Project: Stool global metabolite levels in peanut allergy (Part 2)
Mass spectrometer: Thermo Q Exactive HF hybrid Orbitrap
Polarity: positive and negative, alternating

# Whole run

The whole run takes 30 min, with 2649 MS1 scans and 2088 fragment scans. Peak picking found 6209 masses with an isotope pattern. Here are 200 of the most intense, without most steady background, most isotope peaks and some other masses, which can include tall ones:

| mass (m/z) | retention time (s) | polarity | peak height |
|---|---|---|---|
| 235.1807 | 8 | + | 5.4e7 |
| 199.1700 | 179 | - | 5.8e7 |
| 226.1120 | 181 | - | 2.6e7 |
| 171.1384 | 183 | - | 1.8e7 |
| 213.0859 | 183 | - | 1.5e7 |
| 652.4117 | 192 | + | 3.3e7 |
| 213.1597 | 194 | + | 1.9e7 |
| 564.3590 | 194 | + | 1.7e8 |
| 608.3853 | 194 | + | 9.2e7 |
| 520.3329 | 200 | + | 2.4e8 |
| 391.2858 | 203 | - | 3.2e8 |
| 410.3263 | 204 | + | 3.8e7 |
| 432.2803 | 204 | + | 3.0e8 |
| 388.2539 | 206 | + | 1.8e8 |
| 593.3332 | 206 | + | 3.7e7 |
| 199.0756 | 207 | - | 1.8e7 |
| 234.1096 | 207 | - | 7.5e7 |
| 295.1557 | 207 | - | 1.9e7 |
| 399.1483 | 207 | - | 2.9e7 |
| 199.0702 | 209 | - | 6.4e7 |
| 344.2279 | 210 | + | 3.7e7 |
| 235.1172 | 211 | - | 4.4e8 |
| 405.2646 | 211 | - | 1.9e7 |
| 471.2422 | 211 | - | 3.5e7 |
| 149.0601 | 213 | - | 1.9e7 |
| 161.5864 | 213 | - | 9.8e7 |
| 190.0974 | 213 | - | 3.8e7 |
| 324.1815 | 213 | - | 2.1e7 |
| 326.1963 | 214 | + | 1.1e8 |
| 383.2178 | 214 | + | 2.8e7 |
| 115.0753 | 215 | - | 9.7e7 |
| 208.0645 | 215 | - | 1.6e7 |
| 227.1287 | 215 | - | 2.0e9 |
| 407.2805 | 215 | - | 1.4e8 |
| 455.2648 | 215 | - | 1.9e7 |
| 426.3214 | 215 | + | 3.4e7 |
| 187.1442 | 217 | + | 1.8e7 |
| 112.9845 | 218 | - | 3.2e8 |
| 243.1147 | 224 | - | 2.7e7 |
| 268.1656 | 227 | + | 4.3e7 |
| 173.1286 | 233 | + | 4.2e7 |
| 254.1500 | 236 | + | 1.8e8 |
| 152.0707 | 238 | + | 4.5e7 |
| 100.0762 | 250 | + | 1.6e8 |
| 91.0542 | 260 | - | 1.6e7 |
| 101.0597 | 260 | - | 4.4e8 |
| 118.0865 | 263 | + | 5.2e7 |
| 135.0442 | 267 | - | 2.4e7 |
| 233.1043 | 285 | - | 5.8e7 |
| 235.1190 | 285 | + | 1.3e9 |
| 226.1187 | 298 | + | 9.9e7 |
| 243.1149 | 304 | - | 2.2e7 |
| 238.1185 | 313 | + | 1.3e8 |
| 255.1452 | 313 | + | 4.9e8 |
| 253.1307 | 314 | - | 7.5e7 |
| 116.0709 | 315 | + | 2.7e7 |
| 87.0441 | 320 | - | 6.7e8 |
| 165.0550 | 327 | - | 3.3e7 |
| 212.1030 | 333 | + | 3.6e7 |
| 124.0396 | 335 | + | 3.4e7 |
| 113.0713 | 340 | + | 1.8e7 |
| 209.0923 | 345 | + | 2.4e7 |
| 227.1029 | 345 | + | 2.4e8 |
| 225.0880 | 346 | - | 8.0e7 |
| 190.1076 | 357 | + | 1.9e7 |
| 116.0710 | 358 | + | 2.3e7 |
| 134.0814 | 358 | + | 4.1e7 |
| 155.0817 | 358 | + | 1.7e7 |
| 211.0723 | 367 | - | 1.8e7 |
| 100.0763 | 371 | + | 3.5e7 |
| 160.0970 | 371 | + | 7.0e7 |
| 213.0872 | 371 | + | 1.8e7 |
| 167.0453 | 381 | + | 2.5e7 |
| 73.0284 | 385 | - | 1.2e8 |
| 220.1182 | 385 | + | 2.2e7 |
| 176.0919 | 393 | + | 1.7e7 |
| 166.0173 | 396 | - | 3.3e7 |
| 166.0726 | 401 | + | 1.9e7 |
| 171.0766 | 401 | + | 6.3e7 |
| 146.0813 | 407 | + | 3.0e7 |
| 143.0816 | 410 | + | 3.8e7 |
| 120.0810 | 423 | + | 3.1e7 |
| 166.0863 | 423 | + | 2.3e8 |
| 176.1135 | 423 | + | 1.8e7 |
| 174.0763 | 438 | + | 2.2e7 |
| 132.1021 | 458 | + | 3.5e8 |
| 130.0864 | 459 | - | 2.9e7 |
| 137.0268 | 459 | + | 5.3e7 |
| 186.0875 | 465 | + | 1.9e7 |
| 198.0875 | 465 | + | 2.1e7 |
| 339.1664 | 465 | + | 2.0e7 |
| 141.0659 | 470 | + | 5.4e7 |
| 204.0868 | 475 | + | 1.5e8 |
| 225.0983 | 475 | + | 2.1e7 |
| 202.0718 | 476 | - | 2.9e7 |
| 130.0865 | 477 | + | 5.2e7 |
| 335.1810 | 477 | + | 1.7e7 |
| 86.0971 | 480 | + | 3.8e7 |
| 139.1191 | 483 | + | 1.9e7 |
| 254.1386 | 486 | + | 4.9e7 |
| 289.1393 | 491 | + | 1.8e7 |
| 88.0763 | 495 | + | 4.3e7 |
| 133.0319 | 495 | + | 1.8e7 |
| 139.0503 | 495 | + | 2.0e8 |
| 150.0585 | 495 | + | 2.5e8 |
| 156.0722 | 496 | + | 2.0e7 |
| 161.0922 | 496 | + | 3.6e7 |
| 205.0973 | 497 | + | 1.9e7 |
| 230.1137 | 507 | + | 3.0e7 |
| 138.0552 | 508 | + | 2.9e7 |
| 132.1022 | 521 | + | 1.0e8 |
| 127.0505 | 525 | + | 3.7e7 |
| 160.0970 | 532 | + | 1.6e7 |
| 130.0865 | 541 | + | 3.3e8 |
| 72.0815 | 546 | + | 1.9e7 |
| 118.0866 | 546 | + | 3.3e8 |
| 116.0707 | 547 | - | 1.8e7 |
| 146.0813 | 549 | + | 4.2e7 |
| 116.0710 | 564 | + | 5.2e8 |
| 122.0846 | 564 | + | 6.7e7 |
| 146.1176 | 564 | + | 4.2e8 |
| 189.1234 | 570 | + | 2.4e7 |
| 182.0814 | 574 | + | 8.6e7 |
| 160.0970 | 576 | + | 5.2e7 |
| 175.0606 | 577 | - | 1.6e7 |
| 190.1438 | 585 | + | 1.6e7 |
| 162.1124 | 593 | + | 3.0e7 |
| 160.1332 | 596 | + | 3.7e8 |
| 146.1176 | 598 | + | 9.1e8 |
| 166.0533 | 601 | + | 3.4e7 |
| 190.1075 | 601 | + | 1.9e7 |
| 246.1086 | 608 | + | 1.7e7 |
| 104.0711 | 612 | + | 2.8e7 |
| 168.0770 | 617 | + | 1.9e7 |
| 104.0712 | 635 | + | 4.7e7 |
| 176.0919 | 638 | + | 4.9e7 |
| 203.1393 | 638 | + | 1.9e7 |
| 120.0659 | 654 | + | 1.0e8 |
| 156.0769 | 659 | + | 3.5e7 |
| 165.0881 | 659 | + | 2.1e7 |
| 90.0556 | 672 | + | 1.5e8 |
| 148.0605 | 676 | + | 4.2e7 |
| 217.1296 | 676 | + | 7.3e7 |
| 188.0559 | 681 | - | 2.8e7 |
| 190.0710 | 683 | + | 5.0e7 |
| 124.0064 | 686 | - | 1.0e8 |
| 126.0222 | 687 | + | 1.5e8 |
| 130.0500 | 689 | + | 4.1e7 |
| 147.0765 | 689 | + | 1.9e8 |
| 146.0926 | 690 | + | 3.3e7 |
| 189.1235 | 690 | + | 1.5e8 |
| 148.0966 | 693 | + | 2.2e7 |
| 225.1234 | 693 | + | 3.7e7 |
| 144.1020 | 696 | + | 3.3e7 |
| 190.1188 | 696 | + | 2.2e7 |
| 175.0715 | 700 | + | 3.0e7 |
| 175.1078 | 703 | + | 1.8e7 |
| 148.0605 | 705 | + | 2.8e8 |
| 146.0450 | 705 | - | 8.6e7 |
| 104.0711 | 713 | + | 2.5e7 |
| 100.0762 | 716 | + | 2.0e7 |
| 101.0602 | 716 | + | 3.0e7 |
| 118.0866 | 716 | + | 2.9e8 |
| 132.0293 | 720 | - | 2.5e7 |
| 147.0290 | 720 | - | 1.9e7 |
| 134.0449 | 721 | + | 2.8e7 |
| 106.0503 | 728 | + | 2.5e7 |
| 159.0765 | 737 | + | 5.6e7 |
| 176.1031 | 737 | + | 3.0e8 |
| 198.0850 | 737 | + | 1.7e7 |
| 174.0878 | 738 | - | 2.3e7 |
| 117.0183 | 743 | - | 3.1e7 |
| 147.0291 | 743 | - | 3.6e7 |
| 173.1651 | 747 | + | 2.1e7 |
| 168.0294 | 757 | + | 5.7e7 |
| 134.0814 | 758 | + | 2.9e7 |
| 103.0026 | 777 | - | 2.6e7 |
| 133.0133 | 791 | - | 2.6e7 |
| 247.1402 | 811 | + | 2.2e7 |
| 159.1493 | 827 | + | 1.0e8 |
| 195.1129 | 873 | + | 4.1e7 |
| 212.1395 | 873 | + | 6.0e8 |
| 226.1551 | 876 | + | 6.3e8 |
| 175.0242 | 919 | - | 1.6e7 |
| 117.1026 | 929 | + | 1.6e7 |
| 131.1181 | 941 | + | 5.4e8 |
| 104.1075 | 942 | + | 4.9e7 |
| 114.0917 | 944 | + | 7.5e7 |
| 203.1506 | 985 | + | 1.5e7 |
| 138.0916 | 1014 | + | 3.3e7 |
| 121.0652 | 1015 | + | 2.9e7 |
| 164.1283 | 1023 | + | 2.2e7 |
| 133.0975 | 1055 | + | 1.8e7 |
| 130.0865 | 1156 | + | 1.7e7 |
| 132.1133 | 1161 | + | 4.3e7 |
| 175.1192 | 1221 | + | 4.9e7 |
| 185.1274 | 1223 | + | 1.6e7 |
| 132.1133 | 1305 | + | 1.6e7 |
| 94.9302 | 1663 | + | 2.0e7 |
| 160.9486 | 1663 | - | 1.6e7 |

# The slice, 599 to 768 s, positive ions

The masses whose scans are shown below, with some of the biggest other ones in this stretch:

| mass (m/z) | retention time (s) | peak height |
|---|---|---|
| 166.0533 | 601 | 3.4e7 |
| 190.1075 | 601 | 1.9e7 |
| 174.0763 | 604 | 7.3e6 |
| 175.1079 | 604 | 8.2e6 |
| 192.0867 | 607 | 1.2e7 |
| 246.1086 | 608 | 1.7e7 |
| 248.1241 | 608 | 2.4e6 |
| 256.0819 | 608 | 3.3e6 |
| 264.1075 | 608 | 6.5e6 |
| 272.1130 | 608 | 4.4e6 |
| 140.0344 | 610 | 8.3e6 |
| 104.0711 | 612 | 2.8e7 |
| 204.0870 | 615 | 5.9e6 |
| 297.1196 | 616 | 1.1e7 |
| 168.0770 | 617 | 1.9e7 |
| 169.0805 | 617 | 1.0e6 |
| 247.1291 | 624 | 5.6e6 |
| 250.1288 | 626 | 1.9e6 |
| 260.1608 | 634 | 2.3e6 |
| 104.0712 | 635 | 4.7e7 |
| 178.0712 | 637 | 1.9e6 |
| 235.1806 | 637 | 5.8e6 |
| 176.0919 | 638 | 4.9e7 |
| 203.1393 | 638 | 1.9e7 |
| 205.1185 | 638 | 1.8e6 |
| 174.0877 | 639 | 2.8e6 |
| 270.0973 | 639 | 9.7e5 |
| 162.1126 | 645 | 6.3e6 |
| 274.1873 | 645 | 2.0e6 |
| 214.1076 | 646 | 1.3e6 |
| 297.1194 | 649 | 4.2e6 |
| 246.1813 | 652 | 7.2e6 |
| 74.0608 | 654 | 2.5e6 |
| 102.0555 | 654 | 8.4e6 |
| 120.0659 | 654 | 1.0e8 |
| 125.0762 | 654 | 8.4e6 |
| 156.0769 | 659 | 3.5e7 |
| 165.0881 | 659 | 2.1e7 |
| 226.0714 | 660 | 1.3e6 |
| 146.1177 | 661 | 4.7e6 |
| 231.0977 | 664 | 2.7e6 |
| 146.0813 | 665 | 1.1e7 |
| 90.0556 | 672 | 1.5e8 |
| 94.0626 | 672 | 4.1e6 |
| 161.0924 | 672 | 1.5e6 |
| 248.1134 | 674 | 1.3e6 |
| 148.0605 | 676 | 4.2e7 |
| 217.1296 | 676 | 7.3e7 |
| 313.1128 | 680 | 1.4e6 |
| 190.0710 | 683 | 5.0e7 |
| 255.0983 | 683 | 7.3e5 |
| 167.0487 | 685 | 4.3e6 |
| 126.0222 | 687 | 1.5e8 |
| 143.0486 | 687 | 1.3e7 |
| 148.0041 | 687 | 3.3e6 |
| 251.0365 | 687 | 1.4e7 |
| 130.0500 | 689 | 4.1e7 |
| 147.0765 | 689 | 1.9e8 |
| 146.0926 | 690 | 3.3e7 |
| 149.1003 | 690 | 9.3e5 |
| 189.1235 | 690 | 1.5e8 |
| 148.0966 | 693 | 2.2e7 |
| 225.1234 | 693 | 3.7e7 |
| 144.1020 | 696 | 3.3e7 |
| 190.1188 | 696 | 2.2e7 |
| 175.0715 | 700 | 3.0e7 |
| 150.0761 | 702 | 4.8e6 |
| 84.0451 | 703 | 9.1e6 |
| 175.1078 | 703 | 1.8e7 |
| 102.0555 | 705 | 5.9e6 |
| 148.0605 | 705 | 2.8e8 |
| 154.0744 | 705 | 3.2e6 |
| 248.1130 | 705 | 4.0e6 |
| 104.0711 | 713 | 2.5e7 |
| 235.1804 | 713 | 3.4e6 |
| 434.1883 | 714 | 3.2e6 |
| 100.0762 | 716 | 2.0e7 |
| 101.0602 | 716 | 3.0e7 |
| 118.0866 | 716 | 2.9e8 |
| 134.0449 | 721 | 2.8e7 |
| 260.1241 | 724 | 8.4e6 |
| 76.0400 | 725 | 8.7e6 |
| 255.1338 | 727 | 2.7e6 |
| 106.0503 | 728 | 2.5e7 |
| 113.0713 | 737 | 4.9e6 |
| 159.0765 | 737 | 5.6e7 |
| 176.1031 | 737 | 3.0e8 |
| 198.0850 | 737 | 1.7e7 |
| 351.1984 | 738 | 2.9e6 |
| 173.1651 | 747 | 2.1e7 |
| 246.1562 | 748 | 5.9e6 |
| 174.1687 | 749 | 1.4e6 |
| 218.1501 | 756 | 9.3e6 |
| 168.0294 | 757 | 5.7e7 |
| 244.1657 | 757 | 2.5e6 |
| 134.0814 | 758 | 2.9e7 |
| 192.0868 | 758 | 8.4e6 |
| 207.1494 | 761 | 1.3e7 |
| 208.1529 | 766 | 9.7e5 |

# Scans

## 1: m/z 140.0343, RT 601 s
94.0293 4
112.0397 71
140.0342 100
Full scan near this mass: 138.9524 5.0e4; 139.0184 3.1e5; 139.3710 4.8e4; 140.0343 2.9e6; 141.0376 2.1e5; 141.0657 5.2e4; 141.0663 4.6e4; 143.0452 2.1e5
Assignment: Likely formula C6H5NO3 ([M+H]+, ion C6H6NO3+).
Peaks:
  m/z 94.0293 C5H4NO+ loss of CH2O2
  m/z 112.0397 C5H6NO2+ loss of CO
  m/z 140.0342 precursor
Ranked candidates for C6H5NO3 [M+H]+:
  0.15 6-hydroxynicotinate, O=C(O)c1ccc(=O)[nH]c1
  0.05 2-oxo-1H-pyridine-3-carboxylic acid, O=C(O)c1ccc[nH]c1=O
  0.03 3-hydroxypicolinic acid, O=C(O)c1ncccc1O
  0.77 other

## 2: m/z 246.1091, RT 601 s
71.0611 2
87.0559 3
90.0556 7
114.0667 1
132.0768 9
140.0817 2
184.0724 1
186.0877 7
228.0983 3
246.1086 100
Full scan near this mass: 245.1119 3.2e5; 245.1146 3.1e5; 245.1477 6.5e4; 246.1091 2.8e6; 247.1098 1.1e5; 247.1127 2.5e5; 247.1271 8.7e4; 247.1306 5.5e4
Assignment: Best ion formula, uncertain: C9H16N3O5+.
Peaks:
  m/z 71.0611 C3H7N2+
  m/z 87.0559 C3H7N2O+
  m/z 90.0556 C3H8NO2+
  m/z 114.0667 C4H8N3O+
  m/z 132.0768 C4H10N3O2+
  m/z 140.0817 C6H10N3O+
  m/z 186.0877 C7H12N3O3+ loss of C2H4O2
  m/z 228.0983 C9H14N3O4+ loss of H2O
  m/z 246.1086 precursor
Ranked candidates for C9H15N3O5 [M+H]+:
  0.18 CN(CC(=O)O)C(=N)NCCCC(=O)C(=O)O (in silico)
  0.82 other

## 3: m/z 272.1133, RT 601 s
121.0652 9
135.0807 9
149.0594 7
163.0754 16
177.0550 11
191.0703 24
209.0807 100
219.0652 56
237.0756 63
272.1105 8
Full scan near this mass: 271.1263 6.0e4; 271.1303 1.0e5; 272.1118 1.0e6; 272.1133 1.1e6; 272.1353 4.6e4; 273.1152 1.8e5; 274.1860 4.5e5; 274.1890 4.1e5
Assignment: Composition C12H18NO6+; not identified further.
Peaks:
  m/z 121.0652 C8H9O+
  m/z 135.0807 C9H11O+
  m/z 149.0594 C9H9O2+
  m/z 163.0754 C10H11O2+
  m/z 177.0550 C10H9O3+
  m/z 191.0703 C11H11O3+
  m/z 209.0807 C11H13O4+ loss of CH5NO2
  m/z 219.0652 C12H11O4+ loss of 2 H2O + NH3
  m/z 237.0756 C12H13O5+ loss of H2O + NH3
  m/z 272.1105 precursor

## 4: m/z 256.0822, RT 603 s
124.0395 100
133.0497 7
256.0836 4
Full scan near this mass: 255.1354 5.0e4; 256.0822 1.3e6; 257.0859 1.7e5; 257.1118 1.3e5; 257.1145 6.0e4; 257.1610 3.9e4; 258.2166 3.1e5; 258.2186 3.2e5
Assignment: Likely ribosylnicotinic acid, O=C([O-])c1ccc[n+](C2OC(CO)C(O)C2O)c1 (C11H14NO6, [M]+). Likely class: Organooxygen compounds.
Peaks:
  m/z 124.0395 C6H6NO2+ from *[n+]1cccc(C(=O)[O-])c1
  m/z 133.0497 C5H9O4+ from *C1OC(CO)C(O)C1O
  m/z 256.0836 precursor
Ranked candidates for C11H13NO6 [M]+:
  0.83 ribosylnicotinic acid, O=C([O-])c1ccc[n+](C2OC(CO)C(O)C2O)c1
  0.17 other

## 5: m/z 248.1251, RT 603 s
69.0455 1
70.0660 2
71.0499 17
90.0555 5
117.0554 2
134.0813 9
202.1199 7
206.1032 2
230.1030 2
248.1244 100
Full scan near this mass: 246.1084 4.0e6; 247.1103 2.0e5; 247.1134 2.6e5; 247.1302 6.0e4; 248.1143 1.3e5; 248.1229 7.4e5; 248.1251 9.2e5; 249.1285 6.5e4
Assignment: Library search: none. Candidate ion formulas, none certain: C9H18N3O5+ 0.35. Losses from the precursor: CH2O2 to 202.1199. Fragments with one fitting formula: 134.0813 C5H12NO3+, 117.0554 C5H9O3+, 90.0555 C3H8NO2+, 71.0499 C4H7O+, 70.0660 C4H8N+, 69.0455 C3H5N2+.

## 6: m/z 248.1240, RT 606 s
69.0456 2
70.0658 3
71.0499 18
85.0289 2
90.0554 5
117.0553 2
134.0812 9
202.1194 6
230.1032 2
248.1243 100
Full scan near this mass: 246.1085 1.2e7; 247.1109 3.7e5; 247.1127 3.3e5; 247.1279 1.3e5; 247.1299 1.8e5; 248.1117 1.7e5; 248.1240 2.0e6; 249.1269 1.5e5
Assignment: Formula only (level 4): C9H17N3O5, [M+H]+.
Peaks:
  m/z 69.0456 C3H5N2+
  m/z 70.0658 C4H8N+
  m/z 71.0499 C4H7O+
  m/z 85.0289 C4H5O2+
  m/z 90.0554 C3H8NO2+
  m/z 117.0553 C5H9O3+
  m/z 134.0812 C5H12NO3+
  m/z 202.1194 C8H16N3O3+ loss of CH2O2
  m/z 248.1243 precursor

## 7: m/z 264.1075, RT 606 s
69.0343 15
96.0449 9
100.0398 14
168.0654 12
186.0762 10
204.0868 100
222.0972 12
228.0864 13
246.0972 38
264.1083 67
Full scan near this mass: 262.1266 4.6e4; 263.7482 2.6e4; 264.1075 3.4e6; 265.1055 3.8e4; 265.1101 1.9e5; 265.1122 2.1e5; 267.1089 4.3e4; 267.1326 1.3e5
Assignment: Composition C10H18NO7+; not identified further.
Peaks:
  m/z 69.0343 C4H5O+
  m/z 96.0449 C5H6NO+
  m/z 100.0398 C4H6NO2+
  m/z 168.0654 C8H10NO3+
  m/z 186.0762 C8H12NO4+ loss of C2H6O3
  m/z 204.0868 C8H14NO5+ loss of C2H4O2
  m/z 222.0972 C8H16NO6+ loss of C2H2O
  m/z 228.0864 C10H14NO5+ loss of 2 H2O
  m/z 246.0972 C10H16NO6+ loss of H2O
  m/z 264.1083 precursor

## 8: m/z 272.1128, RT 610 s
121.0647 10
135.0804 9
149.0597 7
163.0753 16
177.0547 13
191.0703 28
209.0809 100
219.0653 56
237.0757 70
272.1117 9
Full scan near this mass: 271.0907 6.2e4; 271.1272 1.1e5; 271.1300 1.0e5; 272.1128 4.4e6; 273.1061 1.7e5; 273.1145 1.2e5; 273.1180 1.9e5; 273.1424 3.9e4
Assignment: Composition C12H18NO6+; not identified further.
Peaks:
  m/z 121.0647 C8H9O+
  m/z 135.0804 C9H11O+
  m/z 149.0597 C9H9O2+
  m/z 163.0753 C10H11O2+
  m/z 177.0547 C10H9O3+
  m/z 191.0703 C11H11O3+
  m/z 209.0809 C11H13O4+ loss of CH5NO2
  m/z 219.0653 C12H11O4+ loss of 2 H2O + NH3
  m/z 237.0757 C12H13O5+ loss of H2O + NH3
  m/z 272.1117 precursor

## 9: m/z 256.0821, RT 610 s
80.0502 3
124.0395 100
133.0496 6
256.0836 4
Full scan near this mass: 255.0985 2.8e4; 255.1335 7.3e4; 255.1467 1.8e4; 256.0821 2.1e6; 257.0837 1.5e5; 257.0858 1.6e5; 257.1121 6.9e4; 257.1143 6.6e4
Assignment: Likely ribosylnicotinic acid, O=C([O-])c1ccc[n+](C2OC(CO)C(O)C2O)c1 (C11H14NO6, [M]+).
Peaks:
  m/z 124.0395 C6H6NO2+ from *[n+]1cccc(C(=O)[O-])c1
  m/z 133.0496 C5H9O4+ from *C1OC(CO)C(O)C1O
  m/z 256.0836 precursor
Ranked candidates for C11H13NO6 [M]+:
  0.83 ribosylnicotinic acid, O=C([O-])c1ccc[n+](C2OC(CO)C(O)C2O)c1
  0.17 other

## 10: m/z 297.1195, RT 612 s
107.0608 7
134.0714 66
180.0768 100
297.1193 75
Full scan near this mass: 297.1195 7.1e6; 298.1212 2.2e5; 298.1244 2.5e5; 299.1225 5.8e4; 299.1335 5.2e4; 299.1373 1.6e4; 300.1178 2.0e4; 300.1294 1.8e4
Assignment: Likely formula C12H16N4O5 ([M+H]+, ion C12H17N4O5+). Likely class: Carboxylic acids and derivatives.
Peaks:
  m/z 107.0608 C6H7N2+
  m/z 134.0714 C7H8N3+
  m/z 180.0768 C8H10N3O2+
  m/z 297.1193 precursor

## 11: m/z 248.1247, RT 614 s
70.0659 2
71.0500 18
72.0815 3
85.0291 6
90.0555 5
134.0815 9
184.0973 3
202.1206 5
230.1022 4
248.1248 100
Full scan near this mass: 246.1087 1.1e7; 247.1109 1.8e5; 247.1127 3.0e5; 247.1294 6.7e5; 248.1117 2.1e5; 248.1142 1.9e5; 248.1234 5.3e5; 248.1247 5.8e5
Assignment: Best ion formula, uncertain: C9H18N3O5+. This ion alone may not settle the call. The spectrum may be mixed.
Peaks:
  m/z 70.0659 C4H8N+
  m/z 71.0500 C4H7O+
  m/z 72.0815 C4H10N+
  m/z 85.0291 C4H5O2+
  m/z 90.0555 C3H8NO2+
  m/z 134.0815 C5H12NO3+
  m/z 248.1248 precursor

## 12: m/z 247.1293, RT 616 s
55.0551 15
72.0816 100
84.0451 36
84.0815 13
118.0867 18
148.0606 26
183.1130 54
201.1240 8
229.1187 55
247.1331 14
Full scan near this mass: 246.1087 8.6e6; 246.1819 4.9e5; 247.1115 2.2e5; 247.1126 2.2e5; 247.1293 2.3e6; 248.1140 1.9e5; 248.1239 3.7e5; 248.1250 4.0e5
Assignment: Composition C10H19N2O5+; not identified further. Likely class: Carboxylic acids and derivatives.
Peaks:
  m/z 55.0551 C4H7+
  m/z 72.0816 C4H10N+
  m/z 84.0451 C4H6NO+
  m/z 84.0815 C5H10N+
  m/z 118.0867 C5H12NO2+
  m/z 148.0606 C5H10NO4+ loss of C5H9NO
  m/z 183.1130 C9H15N2O2+ loss of CH2O2 + H2O
  m/z 201.1240 C9H17N2O3+ loss of CH2O2
  m/z 229.1187 C10H17N2O4+ loss of H2O

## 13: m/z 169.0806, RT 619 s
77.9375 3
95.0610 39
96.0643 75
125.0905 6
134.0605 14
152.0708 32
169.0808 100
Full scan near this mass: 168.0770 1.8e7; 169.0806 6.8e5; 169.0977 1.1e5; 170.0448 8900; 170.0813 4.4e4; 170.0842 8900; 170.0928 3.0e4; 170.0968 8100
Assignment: Composition C7H10N3O2+; not identified further. The selected precursor is its M+1 isotope peak.

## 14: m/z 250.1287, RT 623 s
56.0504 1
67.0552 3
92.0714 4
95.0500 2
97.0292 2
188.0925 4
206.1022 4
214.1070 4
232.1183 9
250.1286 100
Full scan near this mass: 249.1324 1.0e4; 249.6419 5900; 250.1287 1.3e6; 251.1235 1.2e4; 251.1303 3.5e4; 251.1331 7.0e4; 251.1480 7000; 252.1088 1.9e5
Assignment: Composition C10H20NO6+; not identified further.
Peaks:
  m/z 56.0504 C3H6N+
  m/z 67.0552 C5H7+
  m/z 92.0714 C3H10NO2+
  m/z 95.0500 C6H7O+
  m/z 97.0292 C5H5O2+
  m/z 188.0925 C8H14NO4+ loss of C2H6O2
  m/z 206.1022 C8H16NO5+ loss of C2H4O
  m/z 214.1070 C10H16NO4+ loss of 2 H2O
  m/z 232.1183 C10H18NO5+ loss of H2O
  m/z 250.1286 precursor

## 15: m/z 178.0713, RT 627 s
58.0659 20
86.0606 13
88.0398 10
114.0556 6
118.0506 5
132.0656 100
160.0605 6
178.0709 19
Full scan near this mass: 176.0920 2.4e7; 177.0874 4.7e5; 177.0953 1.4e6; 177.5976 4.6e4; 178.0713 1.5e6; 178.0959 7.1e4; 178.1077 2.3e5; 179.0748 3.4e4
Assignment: Likely formula C6H11NO5 ([M+H]+, ion C6H12NO5+). Likely class: Carboxylic acids and derivatives.
Peaks:
  m/z 58.0659 C3H8N+
  m/z 86.0606 C4H8NO+ loss of C2H4O4
  m/z 88.0398 C3H6NO2+ loss of C3H6O3
  m/z 114.0556 C5H8NO2+ loss of CH2O2 + H2O
  m/z 118.0506 C4H8NO3+ loss of C2H4O2
  m/z 132.0656 C5H10NO3+ loss of CH2O2
  m/z 160.0605 C6H10NO4+ loss of H2O
  m/z 178.0709 precursor
Ranked candidates for C6H11NO5 [M+H]+:
  0.35 2-(carboxymethylamino)-3-hydroxybutanoic acid, CC(O)C(NCC(=O)O)C(=O)O
  0.06 CNC(CC(O)C(=O)O)C(=O)O (in silico)
  0.59 other

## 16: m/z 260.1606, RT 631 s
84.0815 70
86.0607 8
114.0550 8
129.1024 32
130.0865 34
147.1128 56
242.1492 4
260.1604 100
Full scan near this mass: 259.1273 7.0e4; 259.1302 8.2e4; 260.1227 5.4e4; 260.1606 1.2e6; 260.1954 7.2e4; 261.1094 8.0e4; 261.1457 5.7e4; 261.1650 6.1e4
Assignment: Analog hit: Alpha-Aspartyl-lysine | NCCCCC(NC(=O)C(N)CC(=O)O)C(=O)O | [M+H]+ | delta -1.9793 | +CH2 -O. Ion C11H22N3O4+, neutral C11H21N3O4. The formula is firmer than the structure.
Peaks:
  m/z 84.0815 C5H10N+
  m/z 86.0607 C4H8NO+
  m/z 129.1024 C6H13N2O+
  m/z 130.0865 C6H12NO2+
  m/z 147.1128 C6H15N2O2+
  m/z 260.1604 precursor

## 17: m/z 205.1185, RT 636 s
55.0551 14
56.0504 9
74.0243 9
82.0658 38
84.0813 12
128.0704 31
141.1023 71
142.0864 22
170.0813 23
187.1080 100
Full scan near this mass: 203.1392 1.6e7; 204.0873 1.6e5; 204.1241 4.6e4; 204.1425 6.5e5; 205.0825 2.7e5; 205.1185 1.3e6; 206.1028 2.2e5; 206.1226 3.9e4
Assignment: Likely formula C8H16N2O4 ([M+H]+, ion C8H17N2O4+).
Peaks:
  m/z 55.0551 C4H7+
  m/z 56.0504 C3H6N+
  m/z 74.0243 C2H4NO2+
  m/z 82.0658 C5H8N+
  m/z 84.0813 C5H10N+
  m/z 128.0704 C6H10NO2+ loss of C2H7NO2
  m/z 141.1023 C7H13N2O+ loss of CH2O2 + H2O
  m/z 142.0864 C7H12NO2+ loss of CH5NO2
  m/z 170.0813 C8H12NO3+ loss of H2O + NH3
  m/z 187.1080 C8H15N2O3+ loss of H2O
Ranked candidates for C8H16N2O4 [M+H]+:
  0.33 N6-Acetyl-5S-hydroxy-lysine, CC(=O)NCC(O)CCC(N)C(=O)O
  0.67 other

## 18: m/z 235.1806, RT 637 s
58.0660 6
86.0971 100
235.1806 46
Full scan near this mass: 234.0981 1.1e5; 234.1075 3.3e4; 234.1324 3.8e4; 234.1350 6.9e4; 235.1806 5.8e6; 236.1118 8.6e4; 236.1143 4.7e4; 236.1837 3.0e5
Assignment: Likely formula C14H22N2O ([M+H]+, ion C14H23N2O+).
Peaks:
  m/z 58.0660 C3H8N+
  m/z 86.0971 C5H12N+
  m/z 235.1806 precursor

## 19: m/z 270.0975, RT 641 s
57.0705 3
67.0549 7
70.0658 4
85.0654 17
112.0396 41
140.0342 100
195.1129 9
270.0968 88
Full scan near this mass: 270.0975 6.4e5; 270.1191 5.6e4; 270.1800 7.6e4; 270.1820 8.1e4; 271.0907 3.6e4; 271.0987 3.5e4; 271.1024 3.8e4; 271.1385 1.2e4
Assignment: Best ion formula, uncertain: C12H16NO6+.
Peaks:
  m/z 67.0549 C5H7+
  m/z 70.0658 C4H8N+
  m/z 85.0654 C5H9O+
  m/z 112.0396 C5H6NO2+
  m/z 140.0342 C6H6NO3+
  m/z 270.0968 precursor

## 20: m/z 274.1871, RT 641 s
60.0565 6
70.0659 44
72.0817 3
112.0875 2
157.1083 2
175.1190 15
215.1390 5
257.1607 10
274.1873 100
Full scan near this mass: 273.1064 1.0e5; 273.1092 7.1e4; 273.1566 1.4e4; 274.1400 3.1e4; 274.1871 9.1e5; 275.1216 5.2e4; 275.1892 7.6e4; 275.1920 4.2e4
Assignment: Likely formula C11H23N5O3 ([M+H]+, ion C11H24N5O3+). Likely class: Carboxylic acids and derivatives.
Peaks:
  m/z 70.0659 C4H8N+
  m/z 72.0817 C4H10N+
  m/z 112.0875 C5H10N3+
  m/z 157.1083 C6H13N4O+
  m/z 175.1190 C6H15N4O2+ loss of C5H9NO
  m/z 215.1390 C10H19N2O3+ loss of CH5N3
  m/z 257.1607 C11H21N4O3+ loss of NH3
  m/z 274.1873 precursor
Ranked candidates for C11H23N5O3 [M+H]+:
  0.20 Arg-Val, CC(C)C(NC(=O)C(N)CCCNC(=N)N)C(=O)O
  0.80 other

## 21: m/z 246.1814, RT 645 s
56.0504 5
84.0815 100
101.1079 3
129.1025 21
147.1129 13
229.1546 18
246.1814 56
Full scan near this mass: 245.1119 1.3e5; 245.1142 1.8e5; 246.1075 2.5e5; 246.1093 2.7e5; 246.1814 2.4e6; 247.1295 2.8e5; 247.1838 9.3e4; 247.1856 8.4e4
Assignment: Likely formula C11H23N3O3 ([M+H]+, ion C11H24N3O3+).
Peaks:
  m/z 56.0504 C3H6N+
  m/z 84.0815 C5H10N+
  m/z 129.1025 C6H13N2O+
  m/z 147.1129 C6H15N2O2+ loss of C5H9NO
  m/z 229.1546 C11H21N2O3+ loss of NH3
  m/z 246.1814 precursor

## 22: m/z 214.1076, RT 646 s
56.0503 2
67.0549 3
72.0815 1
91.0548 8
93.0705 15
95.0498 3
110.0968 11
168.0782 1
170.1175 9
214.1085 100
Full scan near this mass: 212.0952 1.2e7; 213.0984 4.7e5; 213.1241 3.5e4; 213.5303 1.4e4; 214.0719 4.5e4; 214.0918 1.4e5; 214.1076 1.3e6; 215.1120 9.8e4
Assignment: Best ion formula, uncertain: C10H16NO4+.
Peaks:
  m/z 56.0503 C3H6N+
  m/z 67.0549 C5H7+
  m/z 72.0815 C4H10N+
  m/z 91.0548 C7H7+
  m/z 93.0705 C7H9+
  m/z 95.0498 C6H7O+
  m/z 110.0968 C7H12N+
  m/z 170.1175 C9H16NO2+ loss of CO2
  m/z 214.1085 precursor

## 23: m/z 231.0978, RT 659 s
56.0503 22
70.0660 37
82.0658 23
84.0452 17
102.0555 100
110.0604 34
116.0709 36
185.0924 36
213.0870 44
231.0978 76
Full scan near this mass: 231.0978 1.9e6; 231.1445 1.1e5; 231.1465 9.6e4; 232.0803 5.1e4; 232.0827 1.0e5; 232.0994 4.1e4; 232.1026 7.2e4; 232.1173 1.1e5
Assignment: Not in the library, but it fragments like gamma-Glutamylhydroxyproline (NC(CCC(=O)N1CC(O)CC1C(=O)O)C(=O)O) offset by -30.0106 = -CH2O. That gives C9H14N2O5 ([M+H]+). The link is tentative.
Peaks:
  m/z 56.0503 C3H6N+
  m/z 70.0660 C4H8N+
  m/z 82.0658 C5H8N+
  m/z 84.0452 C4H6NO+
  m/z 102.0555 C4H8NO2+
  m/z 116.0709 C5H10NO2+
  m/z 185.0924 C8H13N2O3+ loss of CH2O2
  m/z 213.0870 C9H13N2O4+ loss of H2O
  m/z 231.0978 precursor

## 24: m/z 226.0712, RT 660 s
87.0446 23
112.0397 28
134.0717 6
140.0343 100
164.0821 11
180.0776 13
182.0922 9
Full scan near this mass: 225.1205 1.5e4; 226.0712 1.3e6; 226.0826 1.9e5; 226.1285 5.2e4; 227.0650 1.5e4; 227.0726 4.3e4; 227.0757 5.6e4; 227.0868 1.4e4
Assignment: Likely formula C10H11NO5 ([M+H]+, ion C10H12NO5+). Likely class: Pyridines and derivatives.
Peaks:
  m/z 87.0446 C4H7O2+
  m/z 112.0397 C5H6NO2+
  m/z 140.0343 C6H6NO3+ loss of C4H6O2
Ranked candidates for C10H11NO5 [M+H]+:
  0.14 O=C(O)CCCOC(=O)c1cccnc1O (in silico)
  0.86 other

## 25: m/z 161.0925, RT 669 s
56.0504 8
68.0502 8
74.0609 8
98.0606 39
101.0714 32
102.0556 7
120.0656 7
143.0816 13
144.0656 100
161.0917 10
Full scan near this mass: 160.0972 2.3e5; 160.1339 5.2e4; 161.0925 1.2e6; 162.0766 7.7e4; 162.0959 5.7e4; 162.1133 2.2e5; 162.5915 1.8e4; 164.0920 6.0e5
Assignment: [M+H]+ of C6H12N2O3; best candidate, uncertain: 2-acetamido-4-aminobutanoic acid, CC(=O)NC(CCN)C(=O)O. Likely class: Carboxylic acids and derivatives.
Peaks:
  m/z 56.0504 C3H6N+
  m/z 68.0502 C4H6N+ loss of C2H7NO3
  m/z 74.0609 C3H8NO+ loss of C3H5NO2
  m/z 98.0606 C5H8NO+ loss of CH5NO2
  m/z 101.0714 C4H9N2O+ loss of C2H4O2
  m/z 102.0556 C4H8NO2+ loss of C2H5NO
  m/z 120.0656 C4H10NO3+ loss of C2H3N
  m/z 143.0816 C6H11N2O2+ loss of H2O
  m/z 144.0656 C6H10NO3+ loss of NH3
  m/z 161.0917 precursor
Ranked candidates for C6H12N2O3 [M+H]+:
  0.60 2-acetamido-4-aminobutanoic acid, CC(=O)NC(CCN)C(=O)O
  0.05 4-Acetamido-2-aminobutanoic acid, CC(=O)NCCC(N)C(=O)O
  0.35 other

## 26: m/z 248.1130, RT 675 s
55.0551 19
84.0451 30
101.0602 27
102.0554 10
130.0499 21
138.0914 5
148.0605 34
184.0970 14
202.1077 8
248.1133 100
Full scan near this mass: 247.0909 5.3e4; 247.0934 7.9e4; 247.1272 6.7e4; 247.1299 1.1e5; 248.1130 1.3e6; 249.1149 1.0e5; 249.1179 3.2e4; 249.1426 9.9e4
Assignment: Likely formula C10H17NO6 ([M+H]+, ion C10H18NO6+). Likely class: Carboxylic acids and derivatives.
Peaks:
  m/z 55.0551 C4H7+
  m/z 84.0451 C4H6NO+
  m/z 101.0602 C5H9O2+
  m/z 102.0554 C4H8NO2+
  m/z 130.0499 C5H8NO3+
  m/z 138.0914 C8H12NO+
  m/z 148.0605 C5H10NO4+
  m/z 184.0970 C9H14NO3+ loss of CH2O2 + H2O
  m/z 202.1077 C9H16NO4+ loss of CH2O2
  m/z 248.1133 precursor
Ranked candidates for C10H17NO6 [M+H]+:
  0.17 CC(CCC(=O)O)NC(CCC(=O)O)C(=O)O (in silico)
  0.83 other

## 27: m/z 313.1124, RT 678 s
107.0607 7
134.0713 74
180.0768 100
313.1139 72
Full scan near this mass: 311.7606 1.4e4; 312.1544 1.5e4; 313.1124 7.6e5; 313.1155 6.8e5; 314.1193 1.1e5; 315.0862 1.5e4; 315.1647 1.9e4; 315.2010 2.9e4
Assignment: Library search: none. No formula scored well. Fragments with one fitting formula: 134.0713 C7H8N3+, 107.0607 C6H7N2+.

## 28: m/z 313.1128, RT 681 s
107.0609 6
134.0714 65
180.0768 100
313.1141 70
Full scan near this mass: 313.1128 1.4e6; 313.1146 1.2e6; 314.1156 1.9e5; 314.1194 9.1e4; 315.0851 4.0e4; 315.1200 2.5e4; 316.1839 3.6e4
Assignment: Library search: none. Candidate ion formulas, none certain: C10H18N4NaO6+ 0.10. Fragments with one fitting formula: 134.0714 C7H8N3+, 107.0609 C6H7N2+.

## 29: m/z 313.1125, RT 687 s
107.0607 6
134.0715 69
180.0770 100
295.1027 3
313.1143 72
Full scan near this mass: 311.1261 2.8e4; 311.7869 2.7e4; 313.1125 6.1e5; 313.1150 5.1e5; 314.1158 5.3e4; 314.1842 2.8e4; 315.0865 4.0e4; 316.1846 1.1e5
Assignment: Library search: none. Candidate ion formulas, none certain: C10H18N4NaO6+ 0.22. Fragments with one fitting formula: 134.0715 C7H8N3+, 107.0607 C6H7N2+.

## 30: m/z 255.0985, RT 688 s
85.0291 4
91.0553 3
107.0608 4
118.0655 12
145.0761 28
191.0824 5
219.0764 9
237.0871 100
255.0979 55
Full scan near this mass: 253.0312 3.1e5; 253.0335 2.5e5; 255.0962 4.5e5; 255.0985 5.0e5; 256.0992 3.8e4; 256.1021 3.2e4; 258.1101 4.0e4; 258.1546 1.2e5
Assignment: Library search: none. No formula scored well. Losses from the precursor: H2O to 237.0871. Fragments with one fitting formula: 145.0761 C9H9N2+, 118.0655 C8H8N+.

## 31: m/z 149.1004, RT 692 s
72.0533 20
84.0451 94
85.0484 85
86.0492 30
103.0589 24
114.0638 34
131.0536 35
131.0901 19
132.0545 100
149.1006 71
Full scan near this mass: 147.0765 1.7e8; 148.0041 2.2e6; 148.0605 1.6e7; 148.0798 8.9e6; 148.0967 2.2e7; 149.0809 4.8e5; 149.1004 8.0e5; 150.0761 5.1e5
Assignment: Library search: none. No formula scored well. Losses from the precursor: H2O + NH3 to 114.0638. The spectrum may be mixed.

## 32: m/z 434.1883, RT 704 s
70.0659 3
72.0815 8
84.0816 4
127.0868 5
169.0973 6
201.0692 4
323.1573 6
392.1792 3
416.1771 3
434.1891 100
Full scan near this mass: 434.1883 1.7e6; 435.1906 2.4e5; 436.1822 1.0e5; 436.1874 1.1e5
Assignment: Likely formula C17H31N5O4S2 ([M+H]+, ion C17H32N5O4S2+). Likely class: Carboxylic acids and derivatives.
Peaks:
  m/z 70.0659 C4H8N+
  m/z 72.0815 C4H10N+
  m/z 84.0816 C5H10N+
  m/z 127.0868 C6H11N2O+
  m/z 169.0973 C8H13N2O2+
  m/z 201.0692 C8H13N2O2S+
  m/z 323.1573 C12H27N4O2S2+
  m/z 392.1792 C15H30N5O3S2+ loss of C2H2O
  m/z 434.1891 precursor

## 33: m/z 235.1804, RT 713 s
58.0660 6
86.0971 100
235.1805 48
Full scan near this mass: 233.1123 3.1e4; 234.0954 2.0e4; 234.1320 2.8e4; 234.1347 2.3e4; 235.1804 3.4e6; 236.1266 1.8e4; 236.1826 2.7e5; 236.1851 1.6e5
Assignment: Likely formula C14H22N2O ([M+H]+, ion C14H23N2O+).
Peaks:
  m/z 58.0660 C3H8N+
  m/z 86.0971 C5H12N+
  m/z 235.1805 precursor

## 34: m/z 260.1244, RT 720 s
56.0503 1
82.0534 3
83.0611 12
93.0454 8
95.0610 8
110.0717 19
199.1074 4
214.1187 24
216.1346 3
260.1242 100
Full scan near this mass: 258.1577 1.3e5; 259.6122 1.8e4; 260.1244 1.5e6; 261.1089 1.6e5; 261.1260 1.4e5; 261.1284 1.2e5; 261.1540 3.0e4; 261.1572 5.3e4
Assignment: Likely formula C10H17N3O5 ([M+H]+, ion C10H18N3O5+). Likely class: Carboxylic acids and derivatives.
Peaks:
  m/z 56.0503 C3H6N+
  m/z 83.0611 C4H7N2+
  m/z 93.0454 C5H5N2+
  m/z 95.0610 C5H7N2+
  m/z 110.0717 C5H8N3+
  m/z 199.1074 C9H15N2O3+ loss of CH3NO2
  m/z 214.1187 C9H16N3O3+ loss of CH2O2
  m/z 216.1346 C9H18N3O3+ loss of CO2
  m/z 260.1242 precursor

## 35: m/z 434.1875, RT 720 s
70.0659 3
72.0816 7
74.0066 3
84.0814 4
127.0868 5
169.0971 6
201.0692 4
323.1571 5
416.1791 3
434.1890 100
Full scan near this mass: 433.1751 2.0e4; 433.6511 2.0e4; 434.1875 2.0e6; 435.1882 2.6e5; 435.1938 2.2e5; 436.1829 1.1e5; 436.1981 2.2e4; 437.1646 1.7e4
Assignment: Likely formula C17H31N5O4S2 ([M+H]+, ion C17H32N5O4S2+). Likely class: Carboxylic acids and derivatives.
Peaks:
  m/z 70.0659 C4H8N+
  m/z 72.0816 C4H10N+
  m/z 74.0066 C2H4NS+
  m/z 84.0814 C5H10N+
  m/z 127.0868 C6H11N2O+
  m/z 169.0971 C8H13N2O2+
  m/z 201.0692 C8H13N2O2S+
  m/z 323.1571 C12H27N4O2S2+
  m/z 416.1791 C17H30N5O3S2+ loss of H2O
  m/z 434.1890 precursor

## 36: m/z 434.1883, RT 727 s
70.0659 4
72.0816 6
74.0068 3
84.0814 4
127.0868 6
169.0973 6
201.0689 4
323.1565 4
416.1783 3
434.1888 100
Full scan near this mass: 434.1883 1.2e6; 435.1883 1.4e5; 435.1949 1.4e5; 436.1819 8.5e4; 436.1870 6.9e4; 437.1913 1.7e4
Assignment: Likely formula C17H31N5O4S2 ([M+H]+, ion C17H32N5O4S2+).
Peaks:
  m/z 70.0659 C4H8N+
  m/z 72.0816 C4H10N+
  m/z 74.0068 C2H4NS+
  m/z 84.0814 C5H10N+
  m/z 127.0868 C6H11N2O+
  m/z 169.0973 C8H13N2O2+
  m/z 201.0689 C8H13N2O2S+
  m/z 323.1565 C12H27N4O2S2+
  m/z 416.1783 C17H30N5O3S2+ loss of H2O
  m/z 434.1888 precursor

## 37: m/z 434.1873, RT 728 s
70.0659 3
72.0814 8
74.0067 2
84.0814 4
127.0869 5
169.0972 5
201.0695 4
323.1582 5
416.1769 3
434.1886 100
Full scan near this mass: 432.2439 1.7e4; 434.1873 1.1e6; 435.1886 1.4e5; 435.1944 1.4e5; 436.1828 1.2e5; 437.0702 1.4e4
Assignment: Likely formula C17H31N5O4S2 ([M+H]+, ion C17H32N5O4S2+). Likely class: Carboxylic acids and derivatives.
Peaks:
  m/z 70.0659 C4H8N+
  m/z 72.0814 C4H10N+
  m/z 74.0067 C2H4NS+
  m/z 84.0814 C5H10N+
  m/z 127.0869 C6H11N2O+
  m/z 169.0972 C8H13N2O2+
  m/z 323.1582 C12H27N4O2S2+
  m/z 434.1886 precursor

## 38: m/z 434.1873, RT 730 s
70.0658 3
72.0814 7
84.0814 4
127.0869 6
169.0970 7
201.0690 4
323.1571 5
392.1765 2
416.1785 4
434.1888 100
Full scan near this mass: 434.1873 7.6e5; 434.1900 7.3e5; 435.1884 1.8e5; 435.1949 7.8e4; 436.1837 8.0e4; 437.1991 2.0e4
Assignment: Likely formula C17H31N5O4S2 ([M+H]+, ion C17H32N5O4S2+). Likely class: Carboxylic acids and derivatives.
Peaks:
  m/z 70.0658 C4H8N+
  m/z 72.0814 C4H10N+
  m/z 84.0814 C5H10N+
  m/z 127.0869 C6H11N2O+
  m/z 169.0970 C8H13N2O2+
  m/z 201.0690 C8H13N2O2S+
  m/z 323.1571 C12H27N4O2S2+
  m/z 416.1785 C17H30N5O3S2+ loss of H2O
  m/z 434.1888 precursor

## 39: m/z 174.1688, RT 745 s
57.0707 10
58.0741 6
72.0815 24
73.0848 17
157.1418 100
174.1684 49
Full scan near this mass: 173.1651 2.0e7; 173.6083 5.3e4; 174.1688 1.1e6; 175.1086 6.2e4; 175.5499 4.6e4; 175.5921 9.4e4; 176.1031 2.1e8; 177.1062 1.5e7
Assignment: Best ion formula, uncertain: C9H21N2O+. The selected precursor is its M+1 isotope peak.

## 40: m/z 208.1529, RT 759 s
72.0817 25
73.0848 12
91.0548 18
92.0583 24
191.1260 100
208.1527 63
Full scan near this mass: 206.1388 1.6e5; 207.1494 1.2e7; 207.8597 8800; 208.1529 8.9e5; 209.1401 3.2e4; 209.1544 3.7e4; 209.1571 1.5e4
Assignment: Composition C12H19N2O+; not identified further. The selected precursor is its M+1 isotope peak.

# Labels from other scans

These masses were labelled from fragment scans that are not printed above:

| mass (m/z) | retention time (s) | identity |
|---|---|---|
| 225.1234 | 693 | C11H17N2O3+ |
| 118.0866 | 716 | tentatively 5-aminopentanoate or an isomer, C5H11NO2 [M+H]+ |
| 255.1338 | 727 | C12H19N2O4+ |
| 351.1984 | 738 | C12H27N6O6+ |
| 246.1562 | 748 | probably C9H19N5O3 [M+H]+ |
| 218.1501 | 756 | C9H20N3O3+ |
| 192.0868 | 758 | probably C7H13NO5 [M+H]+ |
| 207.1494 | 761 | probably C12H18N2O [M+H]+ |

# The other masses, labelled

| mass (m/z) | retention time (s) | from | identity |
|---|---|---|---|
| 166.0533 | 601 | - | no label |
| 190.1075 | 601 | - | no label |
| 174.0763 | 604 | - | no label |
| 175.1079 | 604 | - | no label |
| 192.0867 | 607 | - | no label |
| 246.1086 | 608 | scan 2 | tentatively C9H16N3O5+ |
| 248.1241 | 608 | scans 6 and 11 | probably C9H17N3O5 [M+H]+ |
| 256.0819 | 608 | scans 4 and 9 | likely ribosylnicotinic acid, C11H14NO6 [M]+ |
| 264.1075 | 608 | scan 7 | C10H18NO7+ |
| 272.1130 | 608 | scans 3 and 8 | C12H18NO6+ |
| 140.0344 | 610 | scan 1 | probably C6H5NO3 [M+H]+ |
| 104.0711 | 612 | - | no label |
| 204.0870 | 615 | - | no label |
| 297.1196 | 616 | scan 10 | probably C12H16N4O5 [M+H]+ |
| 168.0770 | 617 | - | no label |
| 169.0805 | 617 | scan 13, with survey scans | probably an isotope peak of 168.0770 |
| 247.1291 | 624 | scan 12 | C10H19N2O5+ |
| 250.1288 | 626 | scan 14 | C10H20NO6+ |
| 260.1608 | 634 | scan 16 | probably C11H21N3O4 [M+H]+ |
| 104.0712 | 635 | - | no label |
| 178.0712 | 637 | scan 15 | probably C6H11NO5 [M+H]+ |
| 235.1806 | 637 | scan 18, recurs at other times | probably C14H22N2O [M+H]+ (perhaps background, or a peak's tail) |
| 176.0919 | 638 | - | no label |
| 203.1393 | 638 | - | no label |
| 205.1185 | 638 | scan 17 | probably C8H16N2O4 [M+H]+ |
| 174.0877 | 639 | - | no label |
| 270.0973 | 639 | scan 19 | tentatively C12H16NO6+ |
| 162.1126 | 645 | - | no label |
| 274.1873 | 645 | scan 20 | probably C11H23N5O3 [M+H]+ |
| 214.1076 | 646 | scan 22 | tentatively C10H16NO4+ |
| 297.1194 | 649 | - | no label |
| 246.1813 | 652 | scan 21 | probably C11H23N3O3 [M+H]+ |
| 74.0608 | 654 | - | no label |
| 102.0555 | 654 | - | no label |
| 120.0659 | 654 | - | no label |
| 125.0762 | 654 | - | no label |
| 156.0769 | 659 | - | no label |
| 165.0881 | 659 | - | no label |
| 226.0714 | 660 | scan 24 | probably C10H11NO5 [M+H]+ |
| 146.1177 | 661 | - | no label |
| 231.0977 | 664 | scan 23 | probably C9H14N2O5 [M+H]+ |
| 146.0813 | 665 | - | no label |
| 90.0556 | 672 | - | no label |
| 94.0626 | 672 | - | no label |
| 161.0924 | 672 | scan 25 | tentatively 2-acetamido-4-aminobutanoic acid, C6H12N2O3 [M+H]+ |
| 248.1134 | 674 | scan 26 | probably C10H17NO6 [M+H]+ |
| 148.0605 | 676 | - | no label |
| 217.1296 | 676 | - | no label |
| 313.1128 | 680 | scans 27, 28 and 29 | no label |
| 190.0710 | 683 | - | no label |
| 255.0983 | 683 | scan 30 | no label |
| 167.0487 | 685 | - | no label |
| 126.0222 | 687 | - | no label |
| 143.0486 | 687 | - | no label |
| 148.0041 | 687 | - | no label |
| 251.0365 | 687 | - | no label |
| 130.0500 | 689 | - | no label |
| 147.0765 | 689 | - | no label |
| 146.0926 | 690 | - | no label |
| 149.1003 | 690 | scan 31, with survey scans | probably an isotope peak of 148.0966 |
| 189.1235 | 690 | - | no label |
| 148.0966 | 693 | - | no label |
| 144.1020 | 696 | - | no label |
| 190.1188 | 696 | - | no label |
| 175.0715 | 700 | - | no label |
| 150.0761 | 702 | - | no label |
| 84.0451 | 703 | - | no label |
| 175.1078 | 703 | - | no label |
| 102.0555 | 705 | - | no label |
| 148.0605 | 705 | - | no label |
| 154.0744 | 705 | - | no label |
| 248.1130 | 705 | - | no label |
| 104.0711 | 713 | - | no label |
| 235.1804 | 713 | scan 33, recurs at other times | probably C14H22N2O [M+H]+ (perhaps background, or a peak's tail) |
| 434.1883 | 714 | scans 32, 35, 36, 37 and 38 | probably C17H31N5O4S2 [M+H]+ |
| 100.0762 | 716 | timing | probably [M+H-H2O]+ of the molecule that gives 118.0866 (tentatively 5-aminopentanoate or an isomer) |
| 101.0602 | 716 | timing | probably [M+H-NH3]+ of the molecule that gives 118.0866 (tentatively 5-aminopentanoate or an isomer) |
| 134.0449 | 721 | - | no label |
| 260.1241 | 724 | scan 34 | probably C10H17N3O5 [M+H]+ |
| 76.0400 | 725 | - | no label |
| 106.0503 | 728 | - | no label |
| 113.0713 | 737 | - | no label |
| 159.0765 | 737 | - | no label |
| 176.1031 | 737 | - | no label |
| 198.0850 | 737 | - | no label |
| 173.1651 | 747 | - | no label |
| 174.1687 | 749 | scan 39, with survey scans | probably an isotope peak of 173.1651 |
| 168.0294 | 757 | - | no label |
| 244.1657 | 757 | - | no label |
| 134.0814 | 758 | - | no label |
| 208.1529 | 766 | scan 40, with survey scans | probably an isotope peak of 207.1494 |

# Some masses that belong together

- At 716 s, 3 masses probably come from one molecule, tentatively 5-aminopentanoate or an isomer (C5H11NO2): 118.0866 [M+H]+, 100.0762 [M+H-H2O]+ and 101.0602 [M+H-NH3]+.